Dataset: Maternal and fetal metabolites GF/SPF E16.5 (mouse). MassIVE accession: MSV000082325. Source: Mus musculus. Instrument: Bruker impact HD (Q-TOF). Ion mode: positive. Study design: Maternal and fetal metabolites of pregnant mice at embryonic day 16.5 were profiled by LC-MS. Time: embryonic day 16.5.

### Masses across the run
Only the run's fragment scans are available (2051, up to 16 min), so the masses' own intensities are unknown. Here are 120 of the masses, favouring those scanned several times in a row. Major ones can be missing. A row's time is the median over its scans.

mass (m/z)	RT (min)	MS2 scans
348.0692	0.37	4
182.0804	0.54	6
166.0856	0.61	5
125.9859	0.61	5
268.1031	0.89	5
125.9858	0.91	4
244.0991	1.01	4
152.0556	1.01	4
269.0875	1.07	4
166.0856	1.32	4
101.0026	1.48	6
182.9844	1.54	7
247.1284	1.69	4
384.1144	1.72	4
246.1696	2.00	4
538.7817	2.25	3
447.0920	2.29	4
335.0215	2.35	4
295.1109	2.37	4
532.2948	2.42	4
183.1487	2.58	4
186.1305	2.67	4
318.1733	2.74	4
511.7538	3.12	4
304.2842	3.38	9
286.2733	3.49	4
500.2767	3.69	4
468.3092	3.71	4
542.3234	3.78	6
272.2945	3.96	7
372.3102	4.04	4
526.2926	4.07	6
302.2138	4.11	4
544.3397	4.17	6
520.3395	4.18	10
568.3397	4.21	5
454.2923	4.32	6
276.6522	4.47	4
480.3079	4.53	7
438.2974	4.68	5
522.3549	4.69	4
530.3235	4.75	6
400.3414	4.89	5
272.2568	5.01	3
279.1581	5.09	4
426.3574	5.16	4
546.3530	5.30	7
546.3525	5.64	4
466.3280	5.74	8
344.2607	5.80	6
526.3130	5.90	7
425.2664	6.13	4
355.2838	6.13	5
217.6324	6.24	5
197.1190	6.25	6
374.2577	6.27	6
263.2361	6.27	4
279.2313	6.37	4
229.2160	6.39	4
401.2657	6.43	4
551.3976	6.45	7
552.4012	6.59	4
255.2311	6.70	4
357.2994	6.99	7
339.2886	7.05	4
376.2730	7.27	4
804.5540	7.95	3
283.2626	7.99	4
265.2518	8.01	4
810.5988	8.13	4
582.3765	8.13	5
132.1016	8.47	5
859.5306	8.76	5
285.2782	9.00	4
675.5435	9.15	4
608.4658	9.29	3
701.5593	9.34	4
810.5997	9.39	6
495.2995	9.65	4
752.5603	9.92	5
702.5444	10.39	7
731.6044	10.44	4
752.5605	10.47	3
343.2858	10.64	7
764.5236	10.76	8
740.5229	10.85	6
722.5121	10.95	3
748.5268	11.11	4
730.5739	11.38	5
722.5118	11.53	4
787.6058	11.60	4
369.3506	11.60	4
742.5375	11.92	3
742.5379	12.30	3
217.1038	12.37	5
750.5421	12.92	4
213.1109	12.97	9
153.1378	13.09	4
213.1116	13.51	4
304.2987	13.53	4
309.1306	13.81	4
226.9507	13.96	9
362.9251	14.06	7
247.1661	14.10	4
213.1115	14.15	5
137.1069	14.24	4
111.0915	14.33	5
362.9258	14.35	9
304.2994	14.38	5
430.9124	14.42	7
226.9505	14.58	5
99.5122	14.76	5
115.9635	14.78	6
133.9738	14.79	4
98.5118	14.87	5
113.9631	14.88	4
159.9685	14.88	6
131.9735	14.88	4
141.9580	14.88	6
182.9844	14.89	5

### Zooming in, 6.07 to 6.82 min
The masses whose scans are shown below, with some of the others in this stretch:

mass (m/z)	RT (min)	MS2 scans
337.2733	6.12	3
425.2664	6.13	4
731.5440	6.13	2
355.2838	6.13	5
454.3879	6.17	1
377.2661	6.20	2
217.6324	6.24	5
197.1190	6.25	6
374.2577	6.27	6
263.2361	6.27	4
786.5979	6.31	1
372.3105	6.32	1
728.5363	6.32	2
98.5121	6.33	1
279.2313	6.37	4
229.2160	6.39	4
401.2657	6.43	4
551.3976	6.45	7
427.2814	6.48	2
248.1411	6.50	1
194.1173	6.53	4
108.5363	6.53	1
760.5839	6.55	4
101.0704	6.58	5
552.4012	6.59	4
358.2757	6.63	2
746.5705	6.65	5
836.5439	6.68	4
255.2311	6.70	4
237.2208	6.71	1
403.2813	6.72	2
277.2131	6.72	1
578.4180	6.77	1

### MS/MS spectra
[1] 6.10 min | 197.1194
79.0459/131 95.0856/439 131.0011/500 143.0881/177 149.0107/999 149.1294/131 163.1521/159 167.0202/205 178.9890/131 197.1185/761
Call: Losses from the precursor: 3 H2O to 143.0881.

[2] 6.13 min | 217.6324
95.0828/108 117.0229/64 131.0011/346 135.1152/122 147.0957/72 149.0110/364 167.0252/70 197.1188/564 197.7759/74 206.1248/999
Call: Not annotated.

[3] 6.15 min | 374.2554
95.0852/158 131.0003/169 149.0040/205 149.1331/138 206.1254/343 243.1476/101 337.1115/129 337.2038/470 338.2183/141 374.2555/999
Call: Small ions: 149.1331 C11H17+, 95.0852 C7H11+.

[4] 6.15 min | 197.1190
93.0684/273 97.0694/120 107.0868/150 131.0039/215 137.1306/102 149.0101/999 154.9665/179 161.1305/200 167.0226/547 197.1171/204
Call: No annotation.

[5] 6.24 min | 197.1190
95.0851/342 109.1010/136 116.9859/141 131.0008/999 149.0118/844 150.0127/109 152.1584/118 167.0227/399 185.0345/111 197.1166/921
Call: Small ions: 109.1010 C8H13+.

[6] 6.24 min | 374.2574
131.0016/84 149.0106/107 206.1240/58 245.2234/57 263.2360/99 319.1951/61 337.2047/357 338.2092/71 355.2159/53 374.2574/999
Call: Unknown.

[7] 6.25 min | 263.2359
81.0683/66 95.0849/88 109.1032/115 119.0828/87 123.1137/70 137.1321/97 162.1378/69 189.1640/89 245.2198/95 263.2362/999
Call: The ion is C18H31O+. Possibly formed in the source.

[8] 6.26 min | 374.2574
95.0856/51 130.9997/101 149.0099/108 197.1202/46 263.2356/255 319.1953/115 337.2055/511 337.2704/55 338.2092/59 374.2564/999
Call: Small ions: 95.0856 C7H11+.

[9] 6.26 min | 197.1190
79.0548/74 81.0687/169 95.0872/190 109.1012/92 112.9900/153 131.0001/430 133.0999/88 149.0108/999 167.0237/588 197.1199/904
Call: Small ions: 109.1012 C8H13+, 79.0548 C6H7+.

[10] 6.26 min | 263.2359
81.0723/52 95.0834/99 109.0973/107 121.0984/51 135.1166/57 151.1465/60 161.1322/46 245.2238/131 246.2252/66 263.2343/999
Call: The ion is C18H31O+. Possibly formed in the source.

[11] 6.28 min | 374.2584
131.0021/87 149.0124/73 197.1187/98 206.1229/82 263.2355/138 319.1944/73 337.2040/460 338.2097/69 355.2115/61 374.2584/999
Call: No annotation.

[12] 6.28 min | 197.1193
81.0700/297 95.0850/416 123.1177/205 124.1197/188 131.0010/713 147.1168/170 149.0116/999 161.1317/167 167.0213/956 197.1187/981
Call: Losses from the precursor: C2H2O3 to 123.1177. Small ions: 147.1168 C11H15+, 81.0700 C6H9+.

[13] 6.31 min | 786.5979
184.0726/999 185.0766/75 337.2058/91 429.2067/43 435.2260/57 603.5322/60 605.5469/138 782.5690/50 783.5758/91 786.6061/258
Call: PC 36:2, C44H84NO8P, [M+H]+; phosphatidylcholine by its class-specific fragments. Sum composition; the individual chains are not resolved.
Assigned peaks: 184.0726: C5H15NO4P+; 603.5322: C39H71O4+; 605.5469: C39H73O4+; 786.6061: precursor

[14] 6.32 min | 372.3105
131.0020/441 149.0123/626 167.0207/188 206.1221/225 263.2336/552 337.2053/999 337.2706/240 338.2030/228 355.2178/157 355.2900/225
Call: Tentative composition C21H42NO4+. Some main peaks are unassigned, so the spectrum may be mixed.

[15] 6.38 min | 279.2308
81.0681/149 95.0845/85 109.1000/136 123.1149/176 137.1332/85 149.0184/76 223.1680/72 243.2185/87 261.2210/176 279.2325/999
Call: The ion is C18H31O2+.

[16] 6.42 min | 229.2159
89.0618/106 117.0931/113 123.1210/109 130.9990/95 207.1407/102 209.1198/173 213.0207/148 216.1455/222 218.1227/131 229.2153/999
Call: Tentative composition C14H29O2+. This scan alone may not settle the call.

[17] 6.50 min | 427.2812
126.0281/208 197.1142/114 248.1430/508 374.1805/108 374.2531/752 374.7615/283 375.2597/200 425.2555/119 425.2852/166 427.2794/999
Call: Not annotated.

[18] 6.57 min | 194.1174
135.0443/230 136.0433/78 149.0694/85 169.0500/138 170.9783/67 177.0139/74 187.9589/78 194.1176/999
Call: Tentative composition C11H16NO2+.

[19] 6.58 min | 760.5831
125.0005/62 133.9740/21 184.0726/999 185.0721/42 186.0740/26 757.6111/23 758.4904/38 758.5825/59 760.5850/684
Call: Lipid: PC 34:1 (C42H82NO8P, [M+H]+). Sum composition; the individual chains are not resolved.
Assigned peaks: 125.0005: C2H6O4P+; 184.0726: C5H15NO4P+; 760.5850: precursor

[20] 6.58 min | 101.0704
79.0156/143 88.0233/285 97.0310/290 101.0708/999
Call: Ion C4H9N2O+, likely [M+H]+ of C4H8N2O; structure open.

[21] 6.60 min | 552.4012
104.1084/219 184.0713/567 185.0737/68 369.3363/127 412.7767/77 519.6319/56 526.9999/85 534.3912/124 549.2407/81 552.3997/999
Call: A weak lead: LPC 20:0, C28H58NO7P, [M+H]+. (p = 0.60).
Assigned peaks: 184.0713: C5H15NO4P+; 369.3363: C23H45O3+; 534.3912: C28H57NO6P+ (H2O lost); 552.3997: precursor

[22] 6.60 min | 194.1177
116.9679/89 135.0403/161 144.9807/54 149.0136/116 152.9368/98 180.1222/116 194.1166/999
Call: Tentative composition C11H16NO2+.

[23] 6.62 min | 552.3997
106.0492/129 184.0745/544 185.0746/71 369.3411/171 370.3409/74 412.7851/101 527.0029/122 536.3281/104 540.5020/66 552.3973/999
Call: Lipid: LPC 20:0 (C28H58NO7P, [M+H]+). The spectrum gives chain length, not branching or attachment site.
Assigned peaks: 106.0492: C3H8NO3+; 552.3973: precursor

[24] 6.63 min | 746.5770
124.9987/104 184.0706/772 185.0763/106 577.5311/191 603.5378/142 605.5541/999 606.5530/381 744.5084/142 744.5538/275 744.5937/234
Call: Losses from the precursor: C2H8NO4P to 605.5541.

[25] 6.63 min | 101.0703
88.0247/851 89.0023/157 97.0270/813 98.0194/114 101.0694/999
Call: Ion C4H9N2O+, likely [M+H]+ of C4H8N2O; structure open. Some main peaks are unassigned, so the spectrum may be mixed.

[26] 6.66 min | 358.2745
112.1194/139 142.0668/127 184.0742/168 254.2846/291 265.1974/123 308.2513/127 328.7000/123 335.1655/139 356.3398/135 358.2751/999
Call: Unassigned.

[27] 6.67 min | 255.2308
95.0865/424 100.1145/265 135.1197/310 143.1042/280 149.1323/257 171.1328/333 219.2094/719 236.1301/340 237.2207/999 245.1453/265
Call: Ion C16H31O2+, likely [M+H]+ of C16H30O2; structure open. Some main peaks are unassigned, so the spectrum may be mixed.

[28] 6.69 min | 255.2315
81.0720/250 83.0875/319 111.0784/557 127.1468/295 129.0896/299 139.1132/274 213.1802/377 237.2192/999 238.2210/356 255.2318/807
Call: The ion is C16H31O2+. Some main peaks are unassigned, so the spectrum may be mixed.

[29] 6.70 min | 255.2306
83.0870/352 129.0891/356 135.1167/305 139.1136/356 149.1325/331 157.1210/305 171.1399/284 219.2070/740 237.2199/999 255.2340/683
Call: Losses from the precursor: H2O to 237.2199.

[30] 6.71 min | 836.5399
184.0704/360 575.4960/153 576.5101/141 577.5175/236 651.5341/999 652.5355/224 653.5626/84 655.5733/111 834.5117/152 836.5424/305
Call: [M+H]+ of PS 40:6, C46H78NO10P (rule-based lipid annotation). Only the total of carbons and double bonds is known.
Assigned peaks: 577.5175: C37H69O4+; 836.5424: precursor

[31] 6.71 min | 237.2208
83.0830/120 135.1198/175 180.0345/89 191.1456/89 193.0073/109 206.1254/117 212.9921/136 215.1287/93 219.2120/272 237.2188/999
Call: Ion C16H29O+, likely [M+H]+ of C16H28O; structure open.

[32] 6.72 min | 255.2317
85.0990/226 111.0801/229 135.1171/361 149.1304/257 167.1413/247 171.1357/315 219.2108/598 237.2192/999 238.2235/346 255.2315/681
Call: The ion is C16H31O2+. (p = 1.00).
Assigned peaks: 111.0801: C7H11O+; 135.1171: C10H15+; 167.1413: C11H19O+ (C5H12O lost); 219.2108: C16H27+ (2 H2O lost); 237.2192: C16H29O+ (H2O lost); 255.2315: precursor

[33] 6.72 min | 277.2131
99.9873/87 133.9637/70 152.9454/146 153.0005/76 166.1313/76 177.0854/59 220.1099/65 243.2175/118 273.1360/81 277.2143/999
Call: Elutes with scan 27, and together they fit one molecule, C16H30O2, as [M+H]+ there and [M+Na]+ here. So this ion is probably C16H30NaO2+.

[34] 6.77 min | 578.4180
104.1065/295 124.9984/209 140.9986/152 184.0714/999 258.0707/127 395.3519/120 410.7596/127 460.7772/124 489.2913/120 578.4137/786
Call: Lipid: LPC 22:1 (C30H60NO7P, [M+H]+).
Assigned peaks: 104.1065: C5H14NO+; 124.9984: C2H6O4P+; 184.0714: C5H15NO4P+; 395.3519: C25H47O3+; 578.4137: precursor

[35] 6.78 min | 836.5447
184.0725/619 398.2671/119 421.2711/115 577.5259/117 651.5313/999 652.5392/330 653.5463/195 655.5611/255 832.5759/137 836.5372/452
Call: Lipid: PS 40:6 (C46H78NO10P, [M+H]+).
Assigned peaks: 652.5392: C39H75NO4P+; 653.5463: C43H73O4+; 655.5611: C43H75O4+; 836.5372: precursor

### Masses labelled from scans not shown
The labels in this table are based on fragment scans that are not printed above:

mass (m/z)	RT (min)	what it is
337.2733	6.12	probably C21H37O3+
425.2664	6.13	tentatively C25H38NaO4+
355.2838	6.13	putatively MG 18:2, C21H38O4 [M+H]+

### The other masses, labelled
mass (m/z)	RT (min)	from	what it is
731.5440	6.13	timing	probably [2M+Na]+ of the molecule that gives 355.2838 (putatively MG 18:2)
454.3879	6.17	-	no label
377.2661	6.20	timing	probably [M+Na]+ of the molecule that gives 355.2838 (putatively MG 18:2)
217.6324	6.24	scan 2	no label
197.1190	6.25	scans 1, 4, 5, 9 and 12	no label
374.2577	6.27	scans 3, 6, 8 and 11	no label
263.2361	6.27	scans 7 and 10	probably C18H31O+
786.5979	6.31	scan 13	PC 36:2, C44H84NO8P [M+H]+
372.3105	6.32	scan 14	tentatively C21H42NO4+ (the spectrum may be mixed)
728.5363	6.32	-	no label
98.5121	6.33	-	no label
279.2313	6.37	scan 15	probably C18H31O2+
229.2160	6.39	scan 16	tentatively C14H29O2+
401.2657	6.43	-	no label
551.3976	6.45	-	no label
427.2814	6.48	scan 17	no label
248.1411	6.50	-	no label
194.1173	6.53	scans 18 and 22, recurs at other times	tentatively C11H16NO2+ (perhaps background, or a peak's tail)
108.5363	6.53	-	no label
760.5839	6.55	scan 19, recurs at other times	PC 34:1, C42H82NO8P [M+H]+ (perhaps background, or a peak's tail)
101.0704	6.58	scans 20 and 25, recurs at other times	probably C4H8N2O [M+H]+ (perhaps background, or a peak's tail)
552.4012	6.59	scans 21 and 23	LPC 20:0, C28H58NO7P [M+H]+
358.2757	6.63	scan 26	no label
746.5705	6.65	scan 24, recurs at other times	no label (perhaps background, or a peak's tail)
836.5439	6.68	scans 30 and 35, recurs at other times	PS 40:6, C46H78NO10P [M+H]+ (perhaps background, or a peak's tail)
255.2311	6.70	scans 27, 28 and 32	probably C16H30O2 [M+H]+ (the spectrum may be mixed)
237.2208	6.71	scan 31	probably C16H28O [M+H]+
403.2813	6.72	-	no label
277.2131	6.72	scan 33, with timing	probably [M+Na]+ of the molecule that gives 255.2311 (C16H30O2)
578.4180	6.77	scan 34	LPC 22:1, C30H60NO7P [M+H]+

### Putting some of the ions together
- At 6.13 min, 3 masses probably come from one molecule, putatively MG 18:2 (C21H38O4): 355.2838 [M+H]+, 377.2661 [M+Na]+ and 731.5440 [2M+Na]+.
- At 6.70 min, 2 masses probably come from one molecule, C16H30O2: 255.2311 [M+H]+ and 277.2131 [M+Na]+.